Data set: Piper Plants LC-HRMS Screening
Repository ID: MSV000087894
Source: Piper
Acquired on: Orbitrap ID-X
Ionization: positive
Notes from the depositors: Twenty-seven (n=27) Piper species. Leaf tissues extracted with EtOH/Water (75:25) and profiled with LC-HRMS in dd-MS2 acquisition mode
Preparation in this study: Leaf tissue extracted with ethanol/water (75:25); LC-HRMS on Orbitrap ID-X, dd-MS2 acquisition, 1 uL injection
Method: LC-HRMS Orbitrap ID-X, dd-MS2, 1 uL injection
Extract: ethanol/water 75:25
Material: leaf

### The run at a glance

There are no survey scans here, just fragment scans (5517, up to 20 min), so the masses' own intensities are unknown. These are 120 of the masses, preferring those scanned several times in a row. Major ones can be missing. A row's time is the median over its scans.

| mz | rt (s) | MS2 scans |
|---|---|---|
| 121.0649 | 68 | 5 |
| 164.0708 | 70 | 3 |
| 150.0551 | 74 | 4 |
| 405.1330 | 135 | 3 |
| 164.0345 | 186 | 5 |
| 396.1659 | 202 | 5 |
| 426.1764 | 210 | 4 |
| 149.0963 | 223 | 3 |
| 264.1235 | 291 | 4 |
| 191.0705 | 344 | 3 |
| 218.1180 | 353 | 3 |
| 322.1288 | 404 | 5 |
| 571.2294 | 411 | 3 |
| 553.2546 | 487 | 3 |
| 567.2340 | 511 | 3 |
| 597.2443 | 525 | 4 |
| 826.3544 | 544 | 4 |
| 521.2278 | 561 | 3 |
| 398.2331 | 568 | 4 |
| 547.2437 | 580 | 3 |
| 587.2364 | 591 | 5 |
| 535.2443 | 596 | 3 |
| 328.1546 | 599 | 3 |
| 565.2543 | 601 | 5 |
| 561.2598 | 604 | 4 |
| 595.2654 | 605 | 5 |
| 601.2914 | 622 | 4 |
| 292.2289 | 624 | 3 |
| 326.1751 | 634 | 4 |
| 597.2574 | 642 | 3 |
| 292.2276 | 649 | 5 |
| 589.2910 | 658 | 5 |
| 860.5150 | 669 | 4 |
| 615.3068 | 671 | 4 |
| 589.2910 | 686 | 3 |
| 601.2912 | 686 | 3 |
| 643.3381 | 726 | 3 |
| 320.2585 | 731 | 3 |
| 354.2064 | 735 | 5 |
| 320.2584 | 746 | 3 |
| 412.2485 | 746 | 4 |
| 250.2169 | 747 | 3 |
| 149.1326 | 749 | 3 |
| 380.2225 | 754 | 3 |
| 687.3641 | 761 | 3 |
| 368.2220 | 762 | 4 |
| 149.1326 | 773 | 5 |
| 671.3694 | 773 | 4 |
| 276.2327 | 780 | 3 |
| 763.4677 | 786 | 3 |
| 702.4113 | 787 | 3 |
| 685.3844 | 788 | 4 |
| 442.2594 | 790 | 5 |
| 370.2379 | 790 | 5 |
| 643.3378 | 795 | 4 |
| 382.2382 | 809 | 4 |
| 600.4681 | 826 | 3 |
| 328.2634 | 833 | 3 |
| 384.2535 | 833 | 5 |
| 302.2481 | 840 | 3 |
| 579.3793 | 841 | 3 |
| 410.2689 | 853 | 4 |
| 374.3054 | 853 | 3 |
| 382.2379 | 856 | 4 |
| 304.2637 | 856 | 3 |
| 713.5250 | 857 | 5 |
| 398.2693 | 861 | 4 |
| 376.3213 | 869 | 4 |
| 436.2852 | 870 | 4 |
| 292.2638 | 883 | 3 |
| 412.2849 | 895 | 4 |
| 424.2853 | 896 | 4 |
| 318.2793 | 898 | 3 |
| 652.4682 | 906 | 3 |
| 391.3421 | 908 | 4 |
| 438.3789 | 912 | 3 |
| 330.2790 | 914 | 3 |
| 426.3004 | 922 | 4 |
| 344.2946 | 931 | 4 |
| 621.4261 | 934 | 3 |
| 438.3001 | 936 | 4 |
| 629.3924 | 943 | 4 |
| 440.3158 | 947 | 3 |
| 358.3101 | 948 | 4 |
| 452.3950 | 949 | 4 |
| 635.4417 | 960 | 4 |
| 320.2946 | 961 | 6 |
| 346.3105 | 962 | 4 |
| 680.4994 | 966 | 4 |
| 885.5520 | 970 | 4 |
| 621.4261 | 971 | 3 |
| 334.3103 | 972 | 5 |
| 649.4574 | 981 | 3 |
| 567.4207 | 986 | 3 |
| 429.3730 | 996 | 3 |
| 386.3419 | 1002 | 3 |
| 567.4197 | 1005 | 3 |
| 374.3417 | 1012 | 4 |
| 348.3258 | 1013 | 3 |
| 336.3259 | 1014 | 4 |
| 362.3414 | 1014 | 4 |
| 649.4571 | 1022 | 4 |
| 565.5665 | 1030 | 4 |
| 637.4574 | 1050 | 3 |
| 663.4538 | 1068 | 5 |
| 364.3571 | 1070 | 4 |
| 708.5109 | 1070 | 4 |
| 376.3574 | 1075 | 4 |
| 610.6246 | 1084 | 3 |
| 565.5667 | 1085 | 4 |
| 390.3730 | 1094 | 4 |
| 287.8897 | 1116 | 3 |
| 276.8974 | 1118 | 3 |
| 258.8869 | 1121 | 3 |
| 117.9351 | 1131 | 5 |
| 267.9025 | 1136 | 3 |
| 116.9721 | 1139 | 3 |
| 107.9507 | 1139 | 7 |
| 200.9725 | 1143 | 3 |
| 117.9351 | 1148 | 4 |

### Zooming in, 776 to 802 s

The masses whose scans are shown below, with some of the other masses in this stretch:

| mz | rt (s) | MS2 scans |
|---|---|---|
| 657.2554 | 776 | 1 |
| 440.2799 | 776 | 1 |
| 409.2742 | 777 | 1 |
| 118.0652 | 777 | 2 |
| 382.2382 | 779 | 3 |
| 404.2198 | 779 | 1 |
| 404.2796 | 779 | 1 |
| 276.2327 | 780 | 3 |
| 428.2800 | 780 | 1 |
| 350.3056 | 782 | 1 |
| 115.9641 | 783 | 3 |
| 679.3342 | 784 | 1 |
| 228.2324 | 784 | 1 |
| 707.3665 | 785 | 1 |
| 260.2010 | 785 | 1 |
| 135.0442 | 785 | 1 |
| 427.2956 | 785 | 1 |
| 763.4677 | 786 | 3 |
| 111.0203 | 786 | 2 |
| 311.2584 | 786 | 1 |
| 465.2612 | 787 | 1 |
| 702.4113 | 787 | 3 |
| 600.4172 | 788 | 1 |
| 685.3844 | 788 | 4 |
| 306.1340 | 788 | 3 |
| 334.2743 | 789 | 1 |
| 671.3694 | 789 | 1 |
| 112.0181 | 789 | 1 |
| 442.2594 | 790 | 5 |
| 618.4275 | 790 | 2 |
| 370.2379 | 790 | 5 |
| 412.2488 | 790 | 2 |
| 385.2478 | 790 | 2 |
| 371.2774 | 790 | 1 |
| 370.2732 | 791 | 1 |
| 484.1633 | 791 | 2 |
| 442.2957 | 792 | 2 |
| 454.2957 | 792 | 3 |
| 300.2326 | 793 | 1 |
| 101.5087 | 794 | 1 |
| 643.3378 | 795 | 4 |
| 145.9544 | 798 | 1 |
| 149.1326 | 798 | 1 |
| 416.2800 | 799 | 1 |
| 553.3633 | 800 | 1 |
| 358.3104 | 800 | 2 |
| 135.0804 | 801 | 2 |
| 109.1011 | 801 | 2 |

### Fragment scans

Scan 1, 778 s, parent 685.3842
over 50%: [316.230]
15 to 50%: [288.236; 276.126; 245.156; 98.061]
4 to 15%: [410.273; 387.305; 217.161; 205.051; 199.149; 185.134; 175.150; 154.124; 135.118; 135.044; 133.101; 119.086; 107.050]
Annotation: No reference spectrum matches. Formula: undetermined. Low-mass fragments fit 133.101 C10H13+, 107.050 C7H7O+, 98.061 C5H8NO+.

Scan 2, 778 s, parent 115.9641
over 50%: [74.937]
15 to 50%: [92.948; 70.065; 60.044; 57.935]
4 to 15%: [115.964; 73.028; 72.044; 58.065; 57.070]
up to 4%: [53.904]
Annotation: Probably not a sample metabolite as such: nickel adduct ion, NiC2H4NO+. Confidence 0.86.

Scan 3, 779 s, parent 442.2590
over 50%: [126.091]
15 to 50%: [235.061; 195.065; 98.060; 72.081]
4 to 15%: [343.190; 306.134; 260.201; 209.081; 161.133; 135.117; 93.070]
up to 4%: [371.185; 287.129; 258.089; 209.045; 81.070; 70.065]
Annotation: C26H36NO5+; most likely C26H35NO5 as [M+H]+. No structure assigned. Confidence 0.81.
Assigned peaks:
  343.190 C21H27O4+ (loss of C5H9NO)
  306.134 C16H20NO5+
  260.201 C17H26NO+
  235.061 C12H11O5+
  209.081 C11H13O4+
  195.065 C10H11O4+
  161.133 C12H17+
  135.117 C10H15+
  126.091 C7H12NO+
  98.060 C5H8NO+
  93.070 C7H9+
  72.081 C4H10N+

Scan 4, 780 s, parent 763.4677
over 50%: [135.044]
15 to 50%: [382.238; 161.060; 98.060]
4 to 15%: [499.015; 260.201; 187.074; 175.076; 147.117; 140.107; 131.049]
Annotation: C48H63N2O6+; most likely C24H31NO3 as [2M+H]+. No structure assigned. This ion alone may not settle the call. Confidence 0.71.
Assigned peaks:
  382.238 C24H32NO3+
  260.201 C17H26NO+
  187.074 C12H11O2+
  175.076 C11H11O2+
  161.060 C10H9O2+
  147.117 C11H15+
  140.107 C8H14NO+
  135.044 C8H7O2+
  131.049 C9H7O+
  98.060 C5H8NO+

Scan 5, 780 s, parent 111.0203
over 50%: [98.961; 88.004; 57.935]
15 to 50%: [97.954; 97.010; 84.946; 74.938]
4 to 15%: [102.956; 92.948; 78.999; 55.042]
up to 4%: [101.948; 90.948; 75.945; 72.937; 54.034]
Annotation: Reads as inorganic or metal-containing ion. Confidence 0.80.

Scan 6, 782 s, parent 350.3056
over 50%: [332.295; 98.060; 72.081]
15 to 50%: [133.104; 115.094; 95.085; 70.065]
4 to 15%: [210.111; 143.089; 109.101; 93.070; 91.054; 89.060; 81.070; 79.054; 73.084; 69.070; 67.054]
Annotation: C22H40NO2+; most likely C22H39NO2 as [M+H]+. No structure assigned. Confidence 0.94.
Assigned peaks:
  332.295 C22H38NO+ (loss of H2O)
  109.101 C8H13+
  98.060 C5H8NO+
  95.085 C7H11+
  93.070 C7H9+
  91.054 C7H7+
  81.070 C6H9+
  79.054 C6H7+
  72.081 C4H10N+
  70.065 C4H8N+
  69.070 C5H9+
  67.054 C5H7+

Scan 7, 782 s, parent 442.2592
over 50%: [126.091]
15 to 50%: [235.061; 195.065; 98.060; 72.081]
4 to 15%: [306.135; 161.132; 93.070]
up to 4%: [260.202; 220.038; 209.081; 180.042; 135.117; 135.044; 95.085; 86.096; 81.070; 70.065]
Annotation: C26H36NO5+; most likely C26H35NO5 as [M+H]+. No structure assigned. Confidence 0.82.
Assigned peaks:
  235.061 C12H11O5+
  195.065 C10H11O4+
  161.132 C12H17+
  126.091 C7H12NO+
  98.060 C5H8NO+
  93.070 C7H9+
  72.081 C4H10N+

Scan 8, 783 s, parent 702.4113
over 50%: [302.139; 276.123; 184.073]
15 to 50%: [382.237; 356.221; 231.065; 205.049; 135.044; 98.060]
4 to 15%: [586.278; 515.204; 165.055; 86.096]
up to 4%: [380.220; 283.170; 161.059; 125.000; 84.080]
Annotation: The ion is best explained as C39H61NO8P+.
Assigned peaks:
  382.237 C24H32NO3+
  356.221 C22H30NO3+
  302.139 C17H20NO4+
  276.123 C15H18NO4+
  231.065 C13H11O4+
  205.049 C11H9O4+
  184.073 C5H15NO4P+
  165.055 C9H9O3+
  135.044 C8H7O2+
  98.060 C5H8NO+
  86.096 C5H12N+

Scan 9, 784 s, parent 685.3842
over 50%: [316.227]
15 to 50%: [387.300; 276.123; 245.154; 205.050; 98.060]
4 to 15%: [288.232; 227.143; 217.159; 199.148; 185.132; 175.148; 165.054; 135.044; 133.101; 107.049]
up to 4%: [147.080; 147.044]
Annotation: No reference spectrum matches. Formula: undetermined. Low-mass fragments fit 133.101 C10H13+, 107.049 C7H7O+, 98.060 C5H8NO+.

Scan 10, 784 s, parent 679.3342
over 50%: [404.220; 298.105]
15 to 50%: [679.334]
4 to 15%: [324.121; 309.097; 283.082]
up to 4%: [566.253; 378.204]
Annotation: C39H48N2NaO7+; most likely C39H48N2O7 as [M+Na]+. No structure assigned. Confidence 0.85. Likely class: Diarylheptanoids.
Assigned peaks:
  679.334 C39H48N2NaO7+ precursor
  404.220 C24H31NNaO3+
  324.121 C17H19NNaO4+
  309.097 C15H17O7+
  298.105 C15H17NNaO4+
  283.082 C13H15O7+

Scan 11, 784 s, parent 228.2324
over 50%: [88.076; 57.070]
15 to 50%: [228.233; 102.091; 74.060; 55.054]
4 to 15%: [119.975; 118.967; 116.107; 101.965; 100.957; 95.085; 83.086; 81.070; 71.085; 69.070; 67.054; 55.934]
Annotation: [M+H]+ of C14H29NO: Tetradecanamide, CCCCCCCCCCCCCC(N)=O, or an isomer much like it. Confidence 0.90.
Assigned peaks:
  228.233 C14H30NO+ precursor
  116.107 C6H14NO+
  102.091 C5H12NO+
  95.085 C7H11+
  88.076 C4H10NO+
  83.086 C6H11+
  81.070 C6H9+
  74.060 C3H8NO+
  71.085 C5H11+
  69.070 C5H9+
  67.054 C5H7+
  57.070 C4H9+
  55.054 C4H7+

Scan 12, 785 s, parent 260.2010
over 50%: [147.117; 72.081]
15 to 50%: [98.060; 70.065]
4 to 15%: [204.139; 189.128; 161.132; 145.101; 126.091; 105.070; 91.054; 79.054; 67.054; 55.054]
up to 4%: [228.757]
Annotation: The ion is C17H26NO+. Confidence 0.98. Likely class: Pyrrolidines.
Assigned peaks:
  204.139 C13H18NO+ (loss of C4H8)
  189.128 C13H17O+ (loss of C4H9N)
  161.132 C12H17+ (loss of C5H9NO)
  147.117 C11H15+
  145.101 C11H13+
  126.091 C7H12NO+
  105.070 C8H9+
  98.060 C5H8NO+
  91.054 C7H7+
  79.054 C6H7+
  72.081 C4H10N+
  70.065 C4H8N+
  67.054 C5H7+
  55.054 C4H7+

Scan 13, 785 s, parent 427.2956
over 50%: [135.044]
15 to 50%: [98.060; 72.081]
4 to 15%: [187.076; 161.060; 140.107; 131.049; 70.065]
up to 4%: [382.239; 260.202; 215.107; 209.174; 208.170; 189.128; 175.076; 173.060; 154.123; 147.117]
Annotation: C26H39N2O3+; most likely C26H38N2O3 as [M+H]+. No structure assigned. Confidence 0.77.
Assigned peaks:
  187.076 C12H11O2+
  161.060 C10H9O2+
  140.107 C8H14NO+
  135.044 C8H7O2+
  131.049 C9H7O+
  98.060 C5H8NO+
  72.081 C4H10N+
  70.065 C4H8N+

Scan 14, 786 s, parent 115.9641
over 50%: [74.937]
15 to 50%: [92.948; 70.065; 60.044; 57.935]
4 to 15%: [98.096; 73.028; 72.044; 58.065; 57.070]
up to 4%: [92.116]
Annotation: Probably not a sample metabolite as such: nickel adduct ion, NiC2H4NO+. Confidence 0.86.

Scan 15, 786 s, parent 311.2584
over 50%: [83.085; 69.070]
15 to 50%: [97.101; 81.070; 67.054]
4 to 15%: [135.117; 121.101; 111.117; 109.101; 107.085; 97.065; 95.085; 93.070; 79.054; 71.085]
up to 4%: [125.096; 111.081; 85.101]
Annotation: The ion is C19H35O3+. Confidence 1.00.
Assigned peaks:
  135.117 C10H15+
  121.101 C9H13+
  111.117 C8H15+
  109.101 C8H13+
  107.085 C8H11+
  97.101 C7H13+
  97.065 C6H9O+
  95.085 C7H11+
  93.070 C7H9+
  83.085 C6H11+
  81.070 C6H9+
  79.054 C6H7+
  71.085 C5H11+
  69.070 C5H9+
  67.054 C5H7+

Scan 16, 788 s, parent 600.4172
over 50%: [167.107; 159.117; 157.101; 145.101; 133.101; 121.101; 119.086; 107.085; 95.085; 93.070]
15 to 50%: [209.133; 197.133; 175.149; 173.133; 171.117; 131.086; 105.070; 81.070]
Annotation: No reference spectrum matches. Tentative formulas, best first: C36H59NO4P+, score 0.12. Low-mass fragments fit 173.133 C13H17+, 171.117 C13H15+, 167.107 C10H15O2+, 159.117 C12H15+, 157.101 C12H13+, 145.101 C11H13+, 133.101 C10H13+, 131.086 C10H11+, 121.101 C9H13+, 119.086 C9H11+, 107.085 C8H11+, 105.070 C8H9+, 95.085 C7H11+, 93.070 C7H9+, 81.070 C6H9+.

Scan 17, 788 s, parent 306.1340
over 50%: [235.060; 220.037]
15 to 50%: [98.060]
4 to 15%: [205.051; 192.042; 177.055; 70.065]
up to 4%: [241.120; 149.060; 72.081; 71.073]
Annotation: [M+H]+ of C16H19NO5; a weak lead is COc1c(C=CC(=O)N2CCCC2)cc2c(c1OC)OCO2 or something close to it. Confidence 0.51.
Assigned peaks:
  235.060 C12H11O5+ (loss of C4H9N)
  220.037 C11H8O5+•
  177.055 C10H9O3+
  98.060 C5H8NO+
  70.065 C4H8N+
Structure candidates for C16H19NO5 [M+H]+, most likely first:
  COc1c(C=CC(=O)N2CCCC2)cc2c(c1OC)OCO2 29%
  COc1cc(C=CC(=O)N2CCCC2)c(OC)c2c1OCO2 29%
  something else 42%

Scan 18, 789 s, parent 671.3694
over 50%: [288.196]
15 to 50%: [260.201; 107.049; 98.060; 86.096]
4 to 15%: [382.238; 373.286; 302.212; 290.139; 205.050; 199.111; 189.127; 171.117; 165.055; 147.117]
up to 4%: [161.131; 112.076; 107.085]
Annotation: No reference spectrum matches. Tentative formulas, best first: C40H51N2O7+, score 0.13. Low-mass fragments fit 171.117 C13H15+, 107.049 C7H7O+, 98.060 C5H8NO+, 86.096 C5H12N+. Possible markers: 86.096 (leucine or isoleucine immonium).

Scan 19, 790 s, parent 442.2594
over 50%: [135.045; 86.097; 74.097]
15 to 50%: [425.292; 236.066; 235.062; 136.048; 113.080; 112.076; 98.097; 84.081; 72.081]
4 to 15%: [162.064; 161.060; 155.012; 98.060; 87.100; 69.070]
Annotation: C26H36NO5+; most likely C26H35NO5 as [M+H]+. No structure assigned. This scan alone may not settle the call. Confidence 0.76.
Assigned peaks:
  235.062 C15H9NO2+•
  161.060 C10H9O2+
  135.045 C8H7O2+
  112.076 C6H10NO+
  98.097 C6H12N+
  98.060 C5H8NO+
  86.097 C5H12N+
  84.081 C5H10N+
  74.097 C4H12N+
  72.081 C4H10N+
  69.070 C5H9+

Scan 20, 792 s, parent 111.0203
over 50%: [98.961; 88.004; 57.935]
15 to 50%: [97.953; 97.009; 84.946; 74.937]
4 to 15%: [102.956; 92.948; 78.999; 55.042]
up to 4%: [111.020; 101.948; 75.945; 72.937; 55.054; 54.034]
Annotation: Reads as inorganic or metal-containing ion. Confidence 0.80.

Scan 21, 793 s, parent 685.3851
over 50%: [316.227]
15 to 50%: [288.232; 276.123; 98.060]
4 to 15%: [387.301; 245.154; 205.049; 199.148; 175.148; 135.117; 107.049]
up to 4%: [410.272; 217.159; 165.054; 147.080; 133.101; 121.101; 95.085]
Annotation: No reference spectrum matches. Tentative formulas, best first: C41H53N2O7+, score 0.12. Low-mass fragments fit 135.117 C10H15+, 107.049 C7H7O+, 98.060 C5H8NO+.

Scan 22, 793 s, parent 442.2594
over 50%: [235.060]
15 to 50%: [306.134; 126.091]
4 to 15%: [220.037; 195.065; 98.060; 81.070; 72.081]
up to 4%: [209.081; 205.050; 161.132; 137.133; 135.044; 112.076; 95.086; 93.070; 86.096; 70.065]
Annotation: C26H36NO5+; most likely C26H35NO5 as [M+H]+. No structure assigned. Confidence 0.79.
Assigned peaks:
  306.134 C16H20NO5+
  235.060 C12H11O5+
  195.065 C10H11O4+
  126.091 C7H12NO+
  98.060 C5H8NO+
  81.070 C6H9+
  72.081 C4H10N+

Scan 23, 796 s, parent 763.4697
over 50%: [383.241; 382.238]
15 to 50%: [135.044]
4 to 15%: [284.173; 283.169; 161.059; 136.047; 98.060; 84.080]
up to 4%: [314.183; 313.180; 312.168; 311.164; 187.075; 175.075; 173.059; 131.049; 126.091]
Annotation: Best ion formula, uncertain: C48H63N2O6+. This ion alone may not settle the call. Confidence 0.70.
Assigned peaks:
  382.238 C24H32NO3+
  283.169 C19H23O2+
  161.059 C10H9O2+
  135.044 C8H7O2+
  98.060 C5H8NO+
  84.080 C5H10N+

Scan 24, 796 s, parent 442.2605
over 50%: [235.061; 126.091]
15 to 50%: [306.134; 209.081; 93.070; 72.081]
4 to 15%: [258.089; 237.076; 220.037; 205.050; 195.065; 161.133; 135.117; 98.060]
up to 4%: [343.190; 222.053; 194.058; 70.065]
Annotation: C26H36NO5+; most likely C26H35NO5 as [M+H]+. No structure assigned. Confidence 0.81.
Assigned peaks:
  306.134 C16H20NO5+
  237.076 C12H13O5+
  235.061 C12H11O5+
  209.081 C11H13O4+
  205.050 C11H9O4+
  195.065 C10H11O4+
  161.133 C12H17+
  135.117 C10H15+
  126.091 C7H12NO+
  98.060 C5H8NO+
  93.070 C7H9+
  72.081 C4H10N+

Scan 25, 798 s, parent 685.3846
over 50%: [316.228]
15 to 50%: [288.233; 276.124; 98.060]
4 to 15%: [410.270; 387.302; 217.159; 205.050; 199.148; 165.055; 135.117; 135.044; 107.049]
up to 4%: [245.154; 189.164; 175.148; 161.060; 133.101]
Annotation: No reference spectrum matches. Formula: undetermined. Low-mass fragments fit 107.049 C7H7O+, 98.060 C5H8NO+.

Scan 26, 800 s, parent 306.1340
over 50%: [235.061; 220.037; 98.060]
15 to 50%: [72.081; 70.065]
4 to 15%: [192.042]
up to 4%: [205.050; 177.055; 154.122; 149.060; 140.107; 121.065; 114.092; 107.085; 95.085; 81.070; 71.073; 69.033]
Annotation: The ion is C16H20NO5+. Confidence 1.00.
Assigned peaks:
  235.061 C12H11O5+ (loss of C4H9N)
  220.037 C11H8O5+•
  192.042 C10H8O4+•
  98.060 C5H8NO+
  72.081 C4H10N+
  70.065 C4H8N+

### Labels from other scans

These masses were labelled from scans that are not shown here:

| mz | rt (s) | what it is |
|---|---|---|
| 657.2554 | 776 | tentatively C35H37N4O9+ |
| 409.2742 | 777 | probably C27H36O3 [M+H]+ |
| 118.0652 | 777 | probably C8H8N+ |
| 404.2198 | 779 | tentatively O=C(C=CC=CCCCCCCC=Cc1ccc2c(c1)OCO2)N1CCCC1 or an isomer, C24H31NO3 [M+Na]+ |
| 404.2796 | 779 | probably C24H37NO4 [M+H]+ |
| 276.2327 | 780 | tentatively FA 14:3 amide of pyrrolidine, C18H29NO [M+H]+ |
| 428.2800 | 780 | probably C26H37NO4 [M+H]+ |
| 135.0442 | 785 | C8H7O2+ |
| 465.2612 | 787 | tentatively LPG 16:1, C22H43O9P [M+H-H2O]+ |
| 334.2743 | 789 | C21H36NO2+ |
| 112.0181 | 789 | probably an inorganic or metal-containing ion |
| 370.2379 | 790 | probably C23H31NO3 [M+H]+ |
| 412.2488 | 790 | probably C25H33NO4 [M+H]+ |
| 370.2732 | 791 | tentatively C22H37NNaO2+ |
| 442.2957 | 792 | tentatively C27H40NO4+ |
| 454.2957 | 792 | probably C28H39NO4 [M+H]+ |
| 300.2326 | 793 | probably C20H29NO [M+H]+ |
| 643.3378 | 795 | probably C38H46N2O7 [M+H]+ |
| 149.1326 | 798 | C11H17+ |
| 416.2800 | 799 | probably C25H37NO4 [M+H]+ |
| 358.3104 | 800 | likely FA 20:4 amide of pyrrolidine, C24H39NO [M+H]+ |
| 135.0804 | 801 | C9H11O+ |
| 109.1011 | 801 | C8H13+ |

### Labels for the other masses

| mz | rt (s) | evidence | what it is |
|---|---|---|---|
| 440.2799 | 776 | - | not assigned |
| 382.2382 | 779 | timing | probably [M+H]+ of the molecule that gives 404.2198 (tentatively O=C(C=CC=CCCCCCCC=Cc1ccc2c(c1)OCO2)N1CCCC1 or an isomer) |
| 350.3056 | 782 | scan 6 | probably C22H39NO2 [M+H]+ |
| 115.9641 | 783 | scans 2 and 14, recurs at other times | probably a nickel adduct ion (perhaps background, or a peak's tail) |
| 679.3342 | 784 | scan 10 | probably C39H48N2O7 [M+Na]+ |
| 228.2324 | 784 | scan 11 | Tetradecanamide or an isomer, C14H29NO [M+H]+, usually a lab contaminant |
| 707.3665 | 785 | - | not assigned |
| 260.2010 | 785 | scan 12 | C17H26NO+ |
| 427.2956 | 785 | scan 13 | probably C26H38N2O3 [M+H]+ |
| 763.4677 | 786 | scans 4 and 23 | probably C24H31NO3 [2M+H]+ |
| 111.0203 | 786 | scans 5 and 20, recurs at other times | probably an inorganic or metal-containing ion (perhaps background, or a peak's tail) |
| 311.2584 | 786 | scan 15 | C19H35O3+ |
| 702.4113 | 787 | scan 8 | C39H61NO8P+ |
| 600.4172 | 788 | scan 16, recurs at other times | not assigned (perhaps background, or a peak's tail) |
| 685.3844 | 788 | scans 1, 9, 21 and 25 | not assigned |
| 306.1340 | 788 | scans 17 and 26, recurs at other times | tentatively COc1c(C=CC(=O)N2CCCC2)cc2c(c1OC)OCO2 or an isomer, C16H19NO5 [M+H]+ (perhaps background, or a peak's tail) |
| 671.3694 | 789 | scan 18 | not assigned |
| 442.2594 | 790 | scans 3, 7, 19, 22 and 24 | probably C26H35NO5 [M+H]+ |
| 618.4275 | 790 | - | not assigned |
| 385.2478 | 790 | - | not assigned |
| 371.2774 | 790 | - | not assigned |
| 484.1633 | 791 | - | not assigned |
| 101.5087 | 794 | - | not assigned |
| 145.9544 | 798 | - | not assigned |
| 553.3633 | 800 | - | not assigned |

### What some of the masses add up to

- At 779 s, 2 masses probably come from one molecule, tentatively O=C(C=CC=CCCCCCCC=Cc1ccc2c(c1)OCO2)N1CCCC1 or an isomer (C24H31NO3): 404.2198 [M+Na]+ and 382.2382 [M+H]+.